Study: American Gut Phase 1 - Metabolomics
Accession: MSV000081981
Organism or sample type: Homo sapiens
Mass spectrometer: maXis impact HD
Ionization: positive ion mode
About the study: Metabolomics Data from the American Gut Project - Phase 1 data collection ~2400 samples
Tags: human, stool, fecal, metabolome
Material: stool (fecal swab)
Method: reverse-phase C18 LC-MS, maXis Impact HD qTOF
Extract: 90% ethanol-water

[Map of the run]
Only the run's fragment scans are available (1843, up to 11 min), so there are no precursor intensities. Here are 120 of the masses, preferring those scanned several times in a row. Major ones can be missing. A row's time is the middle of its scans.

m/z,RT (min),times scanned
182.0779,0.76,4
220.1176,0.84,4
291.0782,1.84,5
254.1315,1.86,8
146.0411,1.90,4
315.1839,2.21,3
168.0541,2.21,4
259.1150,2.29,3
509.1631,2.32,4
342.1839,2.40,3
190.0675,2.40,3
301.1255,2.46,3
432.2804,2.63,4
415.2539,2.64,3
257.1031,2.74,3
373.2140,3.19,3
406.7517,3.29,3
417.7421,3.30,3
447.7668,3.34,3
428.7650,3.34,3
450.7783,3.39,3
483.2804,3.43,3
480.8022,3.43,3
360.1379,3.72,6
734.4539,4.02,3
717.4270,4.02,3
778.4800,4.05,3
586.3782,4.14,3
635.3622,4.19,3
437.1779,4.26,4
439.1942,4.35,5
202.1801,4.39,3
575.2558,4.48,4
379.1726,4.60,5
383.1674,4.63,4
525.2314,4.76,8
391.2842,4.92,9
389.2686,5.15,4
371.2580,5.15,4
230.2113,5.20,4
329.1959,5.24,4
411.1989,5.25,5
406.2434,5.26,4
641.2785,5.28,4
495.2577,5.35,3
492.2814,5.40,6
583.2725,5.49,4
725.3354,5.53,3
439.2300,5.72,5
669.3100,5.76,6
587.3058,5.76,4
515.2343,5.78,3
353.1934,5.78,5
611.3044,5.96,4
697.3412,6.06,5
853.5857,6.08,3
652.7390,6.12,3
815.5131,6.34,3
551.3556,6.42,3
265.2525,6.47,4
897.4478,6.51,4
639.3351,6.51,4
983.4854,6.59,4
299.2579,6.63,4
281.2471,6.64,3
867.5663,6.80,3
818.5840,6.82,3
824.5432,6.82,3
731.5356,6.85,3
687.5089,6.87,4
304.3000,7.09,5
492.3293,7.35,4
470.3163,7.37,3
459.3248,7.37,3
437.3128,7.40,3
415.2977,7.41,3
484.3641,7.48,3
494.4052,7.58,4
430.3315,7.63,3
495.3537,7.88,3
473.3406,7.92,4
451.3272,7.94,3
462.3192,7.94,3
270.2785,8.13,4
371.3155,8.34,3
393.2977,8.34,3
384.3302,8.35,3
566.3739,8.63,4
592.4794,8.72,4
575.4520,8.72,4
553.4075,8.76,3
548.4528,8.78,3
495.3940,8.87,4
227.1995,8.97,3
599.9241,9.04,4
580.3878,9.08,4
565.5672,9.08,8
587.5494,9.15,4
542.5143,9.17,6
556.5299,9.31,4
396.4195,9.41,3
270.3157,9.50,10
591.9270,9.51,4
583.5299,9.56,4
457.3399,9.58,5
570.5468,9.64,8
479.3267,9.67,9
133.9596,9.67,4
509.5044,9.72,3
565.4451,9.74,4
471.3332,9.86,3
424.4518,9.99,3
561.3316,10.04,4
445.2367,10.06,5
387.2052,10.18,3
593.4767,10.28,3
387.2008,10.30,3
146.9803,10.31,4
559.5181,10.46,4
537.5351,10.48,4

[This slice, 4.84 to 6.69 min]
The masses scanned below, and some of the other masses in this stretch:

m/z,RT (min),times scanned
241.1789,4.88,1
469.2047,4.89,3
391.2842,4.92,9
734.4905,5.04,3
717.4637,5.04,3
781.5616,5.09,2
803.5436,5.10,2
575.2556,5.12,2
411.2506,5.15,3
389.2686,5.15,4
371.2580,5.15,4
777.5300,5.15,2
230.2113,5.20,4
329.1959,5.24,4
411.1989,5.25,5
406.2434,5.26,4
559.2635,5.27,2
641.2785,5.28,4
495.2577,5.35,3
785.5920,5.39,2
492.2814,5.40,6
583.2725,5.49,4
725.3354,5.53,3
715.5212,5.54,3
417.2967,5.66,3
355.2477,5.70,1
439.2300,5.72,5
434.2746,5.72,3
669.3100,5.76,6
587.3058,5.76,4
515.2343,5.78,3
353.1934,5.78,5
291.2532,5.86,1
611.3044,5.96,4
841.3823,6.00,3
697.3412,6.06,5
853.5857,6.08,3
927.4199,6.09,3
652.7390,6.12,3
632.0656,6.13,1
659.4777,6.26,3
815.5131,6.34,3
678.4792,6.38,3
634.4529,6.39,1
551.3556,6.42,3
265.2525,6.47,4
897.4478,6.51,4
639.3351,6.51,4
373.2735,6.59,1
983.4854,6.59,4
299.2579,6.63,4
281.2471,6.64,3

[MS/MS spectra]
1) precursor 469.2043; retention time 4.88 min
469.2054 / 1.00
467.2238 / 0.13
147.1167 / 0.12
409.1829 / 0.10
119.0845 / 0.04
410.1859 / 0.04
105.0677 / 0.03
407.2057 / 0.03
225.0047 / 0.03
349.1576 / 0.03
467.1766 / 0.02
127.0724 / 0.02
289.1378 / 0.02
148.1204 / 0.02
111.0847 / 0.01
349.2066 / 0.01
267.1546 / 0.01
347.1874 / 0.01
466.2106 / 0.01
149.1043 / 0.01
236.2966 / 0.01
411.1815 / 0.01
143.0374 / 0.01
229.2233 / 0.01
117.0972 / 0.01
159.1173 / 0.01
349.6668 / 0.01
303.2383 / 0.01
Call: Tentative composition C21H34NaO10+. A better scan would help confirm this.

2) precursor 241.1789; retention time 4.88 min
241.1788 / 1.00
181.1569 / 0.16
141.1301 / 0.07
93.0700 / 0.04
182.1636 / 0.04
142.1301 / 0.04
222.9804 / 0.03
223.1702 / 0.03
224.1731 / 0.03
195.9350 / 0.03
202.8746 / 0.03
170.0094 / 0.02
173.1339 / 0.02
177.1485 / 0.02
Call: The ion is C14H25O3+. A better scan would help confirm this.

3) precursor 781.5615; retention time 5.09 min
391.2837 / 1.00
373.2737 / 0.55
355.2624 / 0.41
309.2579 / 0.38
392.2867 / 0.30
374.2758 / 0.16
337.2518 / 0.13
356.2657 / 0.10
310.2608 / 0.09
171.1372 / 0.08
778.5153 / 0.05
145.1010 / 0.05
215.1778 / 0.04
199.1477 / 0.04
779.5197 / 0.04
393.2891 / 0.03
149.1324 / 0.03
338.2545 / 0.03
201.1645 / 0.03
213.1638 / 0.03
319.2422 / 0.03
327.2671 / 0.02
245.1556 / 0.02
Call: The ion is C48H77O8+. Class: Steroids and steroid derivatives.
Peaks: 145.1010 = C11H13+; 171.1372 = C10H19O2+; 199.1477 = C15H19+; 215.1778 = C16H23+; 337.2518 = C24H33O+; 355.2624 = C24H35O2+; 373.2737 = C24H37O3+; 391.2837 = C24H39O4+

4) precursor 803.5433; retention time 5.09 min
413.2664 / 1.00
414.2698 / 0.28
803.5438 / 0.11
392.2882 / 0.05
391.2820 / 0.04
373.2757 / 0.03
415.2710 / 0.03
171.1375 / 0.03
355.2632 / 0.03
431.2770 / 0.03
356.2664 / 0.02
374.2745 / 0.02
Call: The ion is C48H76NaO8+. Class: Steroids and steroid derivatives.

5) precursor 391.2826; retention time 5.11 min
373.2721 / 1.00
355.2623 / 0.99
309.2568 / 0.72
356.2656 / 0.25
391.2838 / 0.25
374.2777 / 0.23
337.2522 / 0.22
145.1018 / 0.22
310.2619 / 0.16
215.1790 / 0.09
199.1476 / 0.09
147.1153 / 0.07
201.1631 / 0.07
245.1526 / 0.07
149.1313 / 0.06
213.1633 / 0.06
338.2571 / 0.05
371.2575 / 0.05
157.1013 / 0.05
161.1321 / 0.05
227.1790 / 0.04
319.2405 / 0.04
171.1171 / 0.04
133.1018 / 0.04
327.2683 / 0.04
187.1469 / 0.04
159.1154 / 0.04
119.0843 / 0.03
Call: Tentative: 12-Ketolithocholic acid (C24H38O4, [M+H]+), CC(CCC(=O)O)C1CCC2C3CCC4CC(O)CCC4(C)C3CC(=O)C12C, or a close isomer. Belongs to Lipids and lipid-like molecules > Steroids and steroid derivatives.
Peaks: 149.1313 = C11H17+; 161.1321 = C12H17+; 199.1476 = C15H19+; 201.1631 = C15H21+; 213.1633 = C16H21+; 215.1790 = C16H23+; 227.1790 = C17H23+; 245.1526 = C16H21O2+; 309.2568 = C23H33+; 319.2405 = C24H31+; 327.2683 = C23H35O+; 337.2522 = C24H33O+; 355.2623 = C24H35O2+; 373.2721 = C24H37O3+; 391.2838 = C24H39O4+ (precursor)

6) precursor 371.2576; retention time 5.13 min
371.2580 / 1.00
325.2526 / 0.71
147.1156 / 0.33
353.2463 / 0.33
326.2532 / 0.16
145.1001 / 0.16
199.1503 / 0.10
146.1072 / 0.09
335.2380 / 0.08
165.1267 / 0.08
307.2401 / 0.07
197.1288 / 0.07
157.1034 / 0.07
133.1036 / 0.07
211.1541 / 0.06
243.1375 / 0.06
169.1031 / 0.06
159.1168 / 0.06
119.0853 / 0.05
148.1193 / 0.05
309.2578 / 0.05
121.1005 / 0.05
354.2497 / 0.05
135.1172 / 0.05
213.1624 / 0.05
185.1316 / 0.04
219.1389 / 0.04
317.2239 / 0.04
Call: The ion is C24H35O3+. Class: Steroids and steroid derivatives.
Candidates for C24H34O3 [M+H]+, with the chance of each: CC(CCC(=O)O)C1CCC2C3C=CC4C=CCCC4(C)C3CC(=O)C12C (in silico) (0.10); 3-Oxo-5beta-chola-8(14),11-dien-24-oic Acid, CC(CCC(=O)O)C1CCC2=C3CCC4CC(=O)CCC4(C)C3C=CC21C (0.04); something else (0.86)
Peaks: 119.0853 = C9H11+; 121.1005 = C9H13+; 135.1172 = C10H15+; 145.1001 = C11H13+; 147.1156 = C11H15+; 159.1168 = C12H15+; 165.1267 = C11H17O+; 185.1316 = C14H17+; 213.1624 = C16H21+; 243.1375 = C16H19O2+; 307.2401 = C23H31+; 309.2578 = C23H33+; 325.2526 = C23H33O+; 353.2463 = C24H33O2+; 371.2580 = C24H35O3+ (precursor)

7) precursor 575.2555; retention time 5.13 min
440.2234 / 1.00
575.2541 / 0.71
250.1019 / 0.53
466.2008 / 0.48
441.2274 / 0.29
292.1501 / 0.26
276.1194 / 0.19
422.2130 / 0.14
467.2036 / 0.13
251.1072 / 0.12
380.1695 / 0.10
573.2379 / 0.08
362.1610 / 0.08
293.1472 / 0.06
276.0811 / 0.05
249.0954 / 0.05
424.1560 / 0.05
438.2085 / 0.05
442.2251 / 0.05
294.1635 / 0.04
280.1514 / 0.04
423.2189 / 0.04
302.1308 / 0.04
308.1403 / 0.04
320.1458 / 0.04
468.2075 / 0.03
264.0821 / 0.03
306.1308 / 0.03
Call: para-Hydroxyatorvastatin, CC(C)c1c(C(=O)Nc2ccc(O)cc2)c(-c2ccccc2)c(-c2ccc(F)cc2)n1CCC(O)CC(O)CC(=O)O or a close isomer (C33H35FN2O6, [M+H]+). Class: Pyrroles.
Candidates for C33H35FN2O6 [M+H]+, with the chance of each: para-Hydroxyatorvastatin, CC(C)c1c(C(=O)Nc2ccc(O)cc2)c(-c2ccccc2)c(-c2ccc(F)cc2)n1CCC(O)CC(O)CC(=O)O (0.41); ortho-Hydroxyatorvastatin, CC(C)c1c(C(=O)Nc2ccccc2O)c(-c2ccccc2)c(-c2ccc(F)cc2)n1CCC(O)CC(O)CC(=O)O (0.12); something else (0.47)
Peaks: 250.1019 = C17H13FN+; 276.0811 = C18H11FNO+; 294.1635 = C20H21FN+; 422.2130 = C29H27FN2+•; 575.2541 = C33H36FN2O6+ (precursor)

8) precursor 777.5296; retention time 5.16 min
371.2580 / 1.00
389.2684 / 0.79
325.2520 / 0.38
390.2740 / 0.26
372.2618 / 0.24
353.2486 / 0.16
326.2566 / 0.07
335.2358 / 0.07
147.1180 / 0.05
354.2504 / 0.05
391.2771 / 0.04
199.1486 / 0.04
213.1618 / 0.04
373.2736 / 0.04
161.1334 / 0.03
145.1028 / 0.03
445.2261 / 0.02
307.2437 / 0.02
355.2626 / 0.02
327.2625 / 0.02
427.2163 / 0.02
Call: The ion is C48H73O8+. Class: Steroids and steroid derivatives.
Peaks: 325.2520 = C23H33O+; 335.2358 = C24H31O+; 371.2580 = C24H35O3+; 389.2684 = C24H37O4+

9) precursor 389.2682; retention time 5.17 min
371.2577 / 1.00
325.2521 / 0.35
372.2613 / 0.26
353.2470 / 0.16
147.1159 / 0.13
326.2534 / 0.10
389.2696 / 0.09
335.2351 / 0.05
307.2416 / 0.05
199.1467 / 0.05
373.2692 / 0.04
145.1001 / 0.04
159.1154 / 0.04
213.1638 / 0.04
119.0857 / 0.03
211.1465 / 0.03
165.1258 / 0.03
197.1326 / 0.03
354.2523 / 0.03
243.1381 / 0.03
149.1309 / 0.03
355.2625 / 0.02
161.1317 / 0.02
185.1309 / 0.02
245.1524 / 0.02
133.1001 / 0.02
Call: The ion is C24H37O4+. Class: Steroids and steroid derivatives.
Peaks: 145.1001 = C11H13+; 147.1159 = C11H15+; 159.1154 = C12H15+; 199.1467 = C15H19+; 307.2416 = C23H31+; 325.2521 = C23H33O+; 335.2351 = C24H31O+; 353.2470 = C24H33O2+; 371.2577 = C24H35O3+; 389.2696 = C24H37O4+ (precursor)

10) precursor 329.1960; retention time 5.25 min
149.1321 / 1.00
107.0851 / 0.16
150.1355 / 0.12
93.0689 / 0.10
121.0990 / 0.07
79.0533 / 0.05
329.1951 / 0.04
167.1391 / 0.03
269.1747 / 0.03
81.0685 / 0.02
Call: C17H29O6+; most likely C17H28O6 as [M+H]+. No structure assigned. Class: Carboxylic acids and derivatives.
Peaks: 79.0533 = C6H7+; 93.0689 = C7H9+; 107.0851 = C8H11+; 149.1321 = C11H17+; 329.1951 = C17H29O6+ (precursor)

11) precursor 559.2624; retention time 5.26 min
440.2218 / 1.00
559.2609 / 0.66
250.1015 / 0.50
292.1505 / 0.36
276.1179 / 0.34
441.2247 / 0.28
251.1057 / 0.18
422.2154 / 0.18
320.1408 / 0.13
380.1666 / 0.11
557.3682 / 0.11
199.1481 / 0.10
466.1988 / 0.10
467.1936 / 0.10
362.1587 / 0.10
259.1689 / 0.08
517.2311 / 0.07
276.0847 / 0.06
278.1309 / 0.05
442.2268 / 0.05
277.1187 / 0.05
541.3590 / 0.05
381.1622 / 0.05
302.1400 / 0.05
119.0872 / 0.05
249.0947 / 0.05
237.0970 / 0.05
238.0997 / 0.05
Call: The ion is C33H36FN2O5+. Class: Pyrroles.
Peaks: 119.0872 = C6H12FO+; 250.1015 = C17H13FN+; 276.0847 = C14H14NO5+; 276.1179 = C19H15FN+; 380.1666 = C26H21FN2+•; 422.2154 = C29H27FN2+•; 466.1988 = C30H28NO4+; 467.1936 = C29H27N2O4+; 559.2609 = C33H36FN2O5+ (precursor)

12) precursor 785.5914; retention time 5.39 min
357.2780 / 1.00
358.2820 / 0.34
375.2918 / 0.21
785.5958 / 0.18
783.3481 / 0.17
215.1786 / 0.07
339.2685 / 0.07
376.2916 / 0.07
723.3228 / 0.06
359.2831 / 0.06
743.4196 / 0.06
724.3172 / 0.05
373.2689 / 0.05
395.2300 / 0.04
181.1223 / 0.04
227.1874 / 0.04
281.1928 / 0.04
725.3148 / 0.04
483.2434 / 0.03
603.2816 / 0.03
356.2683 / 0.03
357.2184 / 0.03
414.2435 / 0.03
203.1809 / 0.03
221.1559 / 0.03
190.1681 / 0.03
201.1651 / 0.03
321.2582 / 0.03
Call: The ion is C48H81O8+. Class: Steroids and steroid derivatives.
Peaks: 181.1223 = C11H17O2+; 215.1786 = C16H23+; 357.2780 = C24H37O2+; 785.5958 = C48H81O8+ (precursor)

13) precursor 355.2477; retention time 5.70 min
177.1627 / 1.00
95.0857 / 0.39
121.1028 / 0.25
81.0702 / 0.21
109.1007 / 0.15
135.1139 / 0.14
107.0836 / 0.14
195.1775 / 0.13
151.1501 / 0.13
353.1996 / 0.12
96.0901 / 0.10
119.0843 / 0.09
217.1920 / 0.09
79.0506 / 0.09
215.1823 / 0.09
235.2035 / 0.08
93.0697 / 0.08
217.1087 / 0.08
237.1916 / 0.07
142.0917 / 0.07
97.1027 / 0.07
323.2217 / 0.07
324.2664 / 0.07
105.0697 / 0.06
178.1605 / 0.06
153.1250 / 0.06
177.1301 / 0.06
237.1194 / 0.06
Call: The ion is C20H35O5+.
Peaks: 81.0702 = C6H9+; 93.0697 = C7H9+; 95.0857 = C7H11+; 105.0697 = C8H9+; 109.1007 = C8H13+; 119.0843 = C9H11+; 177.1627 = C13H21+; 323.2217 = C19H31O4+

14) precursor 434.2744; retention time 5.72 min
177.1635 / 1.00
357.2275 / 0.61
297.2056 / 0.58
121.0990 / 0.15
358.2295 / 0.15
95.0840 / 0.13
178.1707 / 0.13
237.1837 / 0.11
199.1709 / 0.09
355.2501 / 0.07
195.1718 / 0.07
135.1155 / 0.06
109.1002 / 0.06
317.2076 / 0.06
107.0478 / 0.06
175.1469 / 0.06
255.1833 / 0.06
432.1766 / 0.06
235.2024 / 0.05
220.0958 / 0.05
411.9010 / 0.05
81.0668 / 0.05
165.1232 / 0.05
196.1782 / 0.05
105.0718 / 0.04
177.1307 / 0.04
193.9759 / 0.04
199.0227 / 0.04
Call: C21H40NO8+; most likely C21H36O8 as [M+NH4]+. No structure assigned.
Candidates for C21H36O8 [M+NH4]+, with the chance of each: [7-acetyloxy-4,4-bis(3-acetyloxypropyl)heptyl] acetate, CC(=O)OCCCC(CCCOC(C)=O)(CCCOC(C)=O)CCCOC(C)=O (0.07); [(2S,3S,4R)-2,3,4-triacetyloxytridecyl] acetate, CCCCCCCCCC(OC(C)=O)C(OC(C)=O)C(COC(C)=O)OC(C)=O (0.05); something else (0.88)
Peaks: 109.1002 = C8H13+; 135.1155 = C10H15+; 175.1469 = C13H19+; 177.1635 = C13H21+; 199.0227 = C8H7O6+; 220.0958 = C12H14NO3+; 237.1837 = C15H25O2+; 297.2056 = C17H29O4+

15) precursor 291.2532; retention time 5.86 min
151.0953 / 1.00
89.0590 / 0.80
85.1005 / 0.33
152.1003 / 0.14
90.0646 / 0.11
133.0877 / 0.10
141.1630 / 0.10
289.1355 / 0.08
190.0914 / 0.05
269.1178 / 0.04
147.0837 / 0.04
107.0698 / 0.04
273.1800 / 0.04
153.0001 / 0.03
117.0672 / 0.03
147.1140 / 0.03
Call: C16H35O4+; most likely C16H34O4 as [M+H]+. No structure assigned. Class: Organooxygen compounds.
Peaks: 85.1005 = C6H13+; 141.1630 = C10H21+; 151.0953 = C6H15O4+

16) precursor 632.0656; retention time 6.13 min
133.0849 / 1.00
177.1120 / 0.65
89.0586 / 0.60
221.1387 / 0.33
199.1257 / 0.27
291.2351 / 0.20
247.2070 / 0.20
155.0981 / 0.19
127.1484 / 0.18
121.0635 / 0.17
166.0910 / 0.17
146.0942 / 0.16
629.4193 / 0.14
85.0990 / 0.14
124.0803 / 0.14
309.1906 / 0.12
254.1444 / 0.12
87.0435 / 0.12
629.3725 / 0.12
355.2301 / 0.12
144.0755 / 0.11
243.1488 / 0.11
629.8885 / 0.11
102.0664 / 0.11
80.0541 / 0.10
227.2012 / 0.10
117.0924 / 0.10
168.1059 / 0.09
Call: C20H21BrF2N9O8+ fits the precursor's mass; [M+H]+ of C20H20BrF2N9O8. Structure not assigned.
Peaks: 87.0435 = C4H7O2+; 89.0586 = C4H9O2+; 102.0664 = C3H8N3O+; 133.0849 = C6H13O3+; 144.0755 = C5H10N3O2+; 221.1387 = C11H17N4O+

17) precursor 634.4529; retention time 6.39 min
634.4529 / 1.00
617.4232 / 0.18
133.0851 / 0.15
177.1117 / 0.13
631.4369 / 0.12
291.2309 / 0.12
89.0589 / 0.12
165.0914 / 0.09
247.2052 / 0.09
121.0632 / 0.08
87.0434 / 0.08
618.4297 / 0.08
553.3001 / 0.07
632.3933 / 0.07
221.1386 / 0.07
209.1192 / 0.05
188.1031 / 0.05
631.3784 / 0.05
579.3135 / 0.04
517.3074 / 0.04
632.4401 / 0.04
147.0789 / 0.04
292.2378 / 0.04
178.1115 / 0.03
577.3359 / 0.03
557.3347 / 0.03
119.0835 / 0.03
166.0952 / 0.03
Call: The ion is C33H64NO10+. Class: Phenol ethers.
Peaks: 87.0434 = C4H7O2+; 89.0589 = C4H9O2+; 133.0851 = C6H13O3+; 165.0914 = C10H13O2+; 177.1117 = C8H17O4+; 209.1192 = C15H15N+•; 221.1386 = C10H21O5+; 247.2052 = C17H27O+; 291.2309 = C19H31O2+; 292.2378 = C19H32O2+•; 617.4232 = C33H61O10+; 634.4529 = C33H64NO10+ (precursor)

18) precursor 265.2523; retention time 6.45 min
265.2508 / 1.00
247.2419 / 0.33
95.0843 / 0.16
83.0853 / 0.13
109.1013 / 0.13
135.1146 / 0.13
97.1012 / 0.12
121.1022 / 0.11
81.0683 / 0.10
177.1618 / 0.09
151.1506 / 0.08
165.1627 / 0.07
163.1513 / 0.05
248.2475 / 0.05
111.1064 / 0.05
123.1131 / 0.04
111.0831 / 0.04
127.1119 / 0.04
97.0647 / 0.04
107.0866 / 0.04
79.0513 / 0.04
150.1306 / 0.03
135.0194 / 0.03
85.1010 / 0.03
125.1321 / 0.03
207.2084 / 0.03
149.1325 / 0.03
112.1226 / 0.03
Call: The ion is C18H33O+.
Peaks: 83.0853 = C6H11+; 85.1010 = C6H13+; 95.0843 = C7H11+; 97.0647 = C6H9O+; 97.1012 = C7H13+; 109.1013 = C8H13+; 125.1321 = C9H17+; 127.1119 = C8H15O+; 149.1325 = C11H17+; 165.1627 = C12H21+; 247.2419 = C18H31+; 265.2508 = C18H33O+ (precursor)

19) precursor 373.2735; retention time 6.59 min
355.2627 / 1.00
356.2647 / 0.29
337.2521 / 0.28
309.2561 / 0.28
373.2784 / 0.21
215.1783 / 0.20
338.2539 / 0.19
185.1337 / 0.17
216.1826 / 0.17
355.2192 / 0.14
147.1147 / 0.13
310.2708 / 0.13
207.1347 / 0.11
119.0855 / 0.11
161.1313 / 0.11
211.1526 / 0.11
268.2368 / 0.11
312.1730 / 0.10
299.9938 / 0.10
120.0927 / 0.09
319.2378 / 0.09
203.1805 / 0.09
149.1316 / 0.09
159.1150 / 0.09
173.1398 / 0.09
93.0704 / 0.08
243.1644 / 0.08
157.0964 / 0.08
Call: The ion is C24H37O3+.
Peaks: 93.0704 = C7H9+; 119.0855 = C9H11+; 149.1316 = C11H17+; 161.1313 = C12H17+; 215.1783 = C16H23+; 309.2561 = C23H33+; 337.2521 = C24H33O+; 355.2627 = C24H35O2+

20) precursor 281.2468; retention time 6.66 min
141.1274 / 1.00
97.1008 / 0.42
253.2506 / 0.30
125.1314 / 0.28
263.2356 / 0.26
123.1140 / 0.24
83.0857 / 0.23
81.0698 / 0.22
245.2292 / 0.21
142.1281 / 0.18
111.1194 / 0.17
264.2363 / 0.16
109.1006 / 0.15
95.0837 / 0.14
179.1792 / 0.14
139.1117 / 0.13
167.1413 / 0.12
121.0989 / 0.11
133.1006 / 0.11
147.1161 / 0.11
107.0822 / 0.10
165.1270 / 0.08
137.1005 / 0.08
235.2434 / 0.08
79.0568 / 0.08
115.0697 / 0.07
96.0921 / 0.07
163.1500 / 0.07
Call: The ion is C18H33O2+.
Peaks: 81.0698 = C6H9+; 83.0857 = C6H11+; 97.1008 = C7H13+; 109.1006 = C8H13+; 125.1314 = C9H17+; 133.1006 = C10H13+; 139.1117 = C9H15O+; 141.1274 = C9H17O+; 147.1161 = C11H15+; 165.1270 = C11H17O+; 179.1792 = C13H23+; 263.2356 = C18H31O+

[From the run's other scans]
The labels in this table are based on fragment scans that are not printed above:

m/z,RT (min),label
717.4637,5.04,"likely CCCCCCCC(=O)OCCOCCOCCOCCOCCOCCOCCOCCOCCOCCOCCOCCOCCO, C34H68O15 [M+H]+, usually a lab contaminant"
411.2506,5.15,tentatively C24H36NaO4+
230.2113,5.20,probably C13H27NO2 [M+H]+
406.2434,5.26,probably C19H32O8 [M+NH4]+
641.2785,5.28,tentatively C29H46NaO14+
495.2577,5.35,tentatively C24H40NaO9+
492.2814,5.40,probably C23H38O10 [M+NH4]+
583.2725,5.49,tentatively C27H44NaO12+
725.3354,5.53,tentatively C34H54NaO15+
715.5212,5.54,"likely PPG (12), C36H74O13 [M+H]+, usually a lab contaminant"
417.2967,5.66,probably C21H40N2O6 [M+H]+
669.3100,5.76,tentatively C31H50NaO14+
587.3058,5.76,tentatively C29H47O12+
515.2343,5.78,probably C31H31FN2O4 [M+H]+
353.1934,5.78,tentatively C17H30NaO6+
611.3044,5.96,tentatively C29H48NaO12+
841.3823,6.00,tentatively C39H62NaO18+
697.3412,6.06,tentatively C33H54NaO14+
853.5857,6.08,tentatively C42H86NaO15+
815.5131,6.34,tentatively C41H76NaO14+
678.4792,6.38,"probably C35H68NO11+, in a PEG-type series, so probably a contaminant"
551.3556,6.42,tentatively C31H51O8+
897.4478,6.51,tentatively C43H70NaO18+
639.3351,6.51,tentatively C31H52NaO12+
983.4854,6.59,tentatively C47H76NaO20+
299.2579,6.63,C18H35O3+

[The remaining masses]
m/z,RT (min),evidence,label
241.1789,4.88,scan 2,probably C14H25O3+
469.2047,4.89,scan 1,tentatively C21H34NaO10+
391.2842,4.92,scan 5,"tentatively 12-Ketolithocholic acid or an isomer, C24H38O4 [M+H]+"
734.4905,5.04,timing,"probably [M+NH4]+ of the molecule that gives 717.4637 (C34H68O15), usually a lab contaminant"
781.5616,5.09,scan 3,C48H77O8+
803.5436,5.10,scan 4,C48H76NaO8+
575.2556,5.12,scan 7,"para-Hydroxyatorvastatin or an isomer, C33H35FN2O6 [M+H]+"
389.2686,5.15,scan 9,C24H37O4+
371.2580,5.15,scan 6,C24H35O3+
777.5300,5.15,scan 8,C48H73O8+
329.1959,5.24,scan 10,probably C17H28O6 [M+H]+
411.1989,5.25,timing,probably [M+Na]+ of the molecule that gives 406.2434 (C19H32O8)
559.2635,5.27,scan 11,C33H36FN2O5+
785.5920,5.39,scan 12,C48H81O8+
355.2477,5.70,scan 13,C20H35O5+
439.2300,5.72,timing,probably [M+Na]+ of the molecule that gives 434.2746 (C21H36O8)
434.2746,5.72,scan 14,probably C21H36O8 [M+NH4]+
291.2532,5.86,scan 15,probably C16H34O4 [M+H]+
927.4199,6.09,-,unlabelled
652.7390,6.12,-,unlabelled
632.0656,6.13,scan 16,probably C20H20BrF2N9O8 [M+H]+
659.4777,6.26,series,"probably a PEG-type polymer or detergent, in a series 44.026 Da apart in neutral mass"
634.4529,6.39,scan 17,"C33H64NO10+, in a PEG-type series, so probably a contaminant"
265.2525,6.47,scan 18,C18H33O+
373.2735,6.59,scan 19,C24H37O3+
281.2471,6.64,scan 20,C18H33O2+

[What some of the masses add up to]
- At 5.04 min, 2 masses probably come from one molecule, likely CCCCCCCC(=O)OCCOCCOCCOCCOCCOCCOCCOCCOCCOCCOCCOCCOCCO (C34H68O15), usually a lab contaminant: 717.4637 [M+H]+ and 734.4905 [M+NH4]+.
- At 5.26 min, 2 masses probably come from one molecule, C19H32O8: 406.2434 [M+NH4]+ and 411.1989 [M+Na]+.
- At 5.72 min, 2 masses probably come from one molecule, C21H36O8: 434.2746 [M+NH4]+ and 439.2300 [M+Na]+.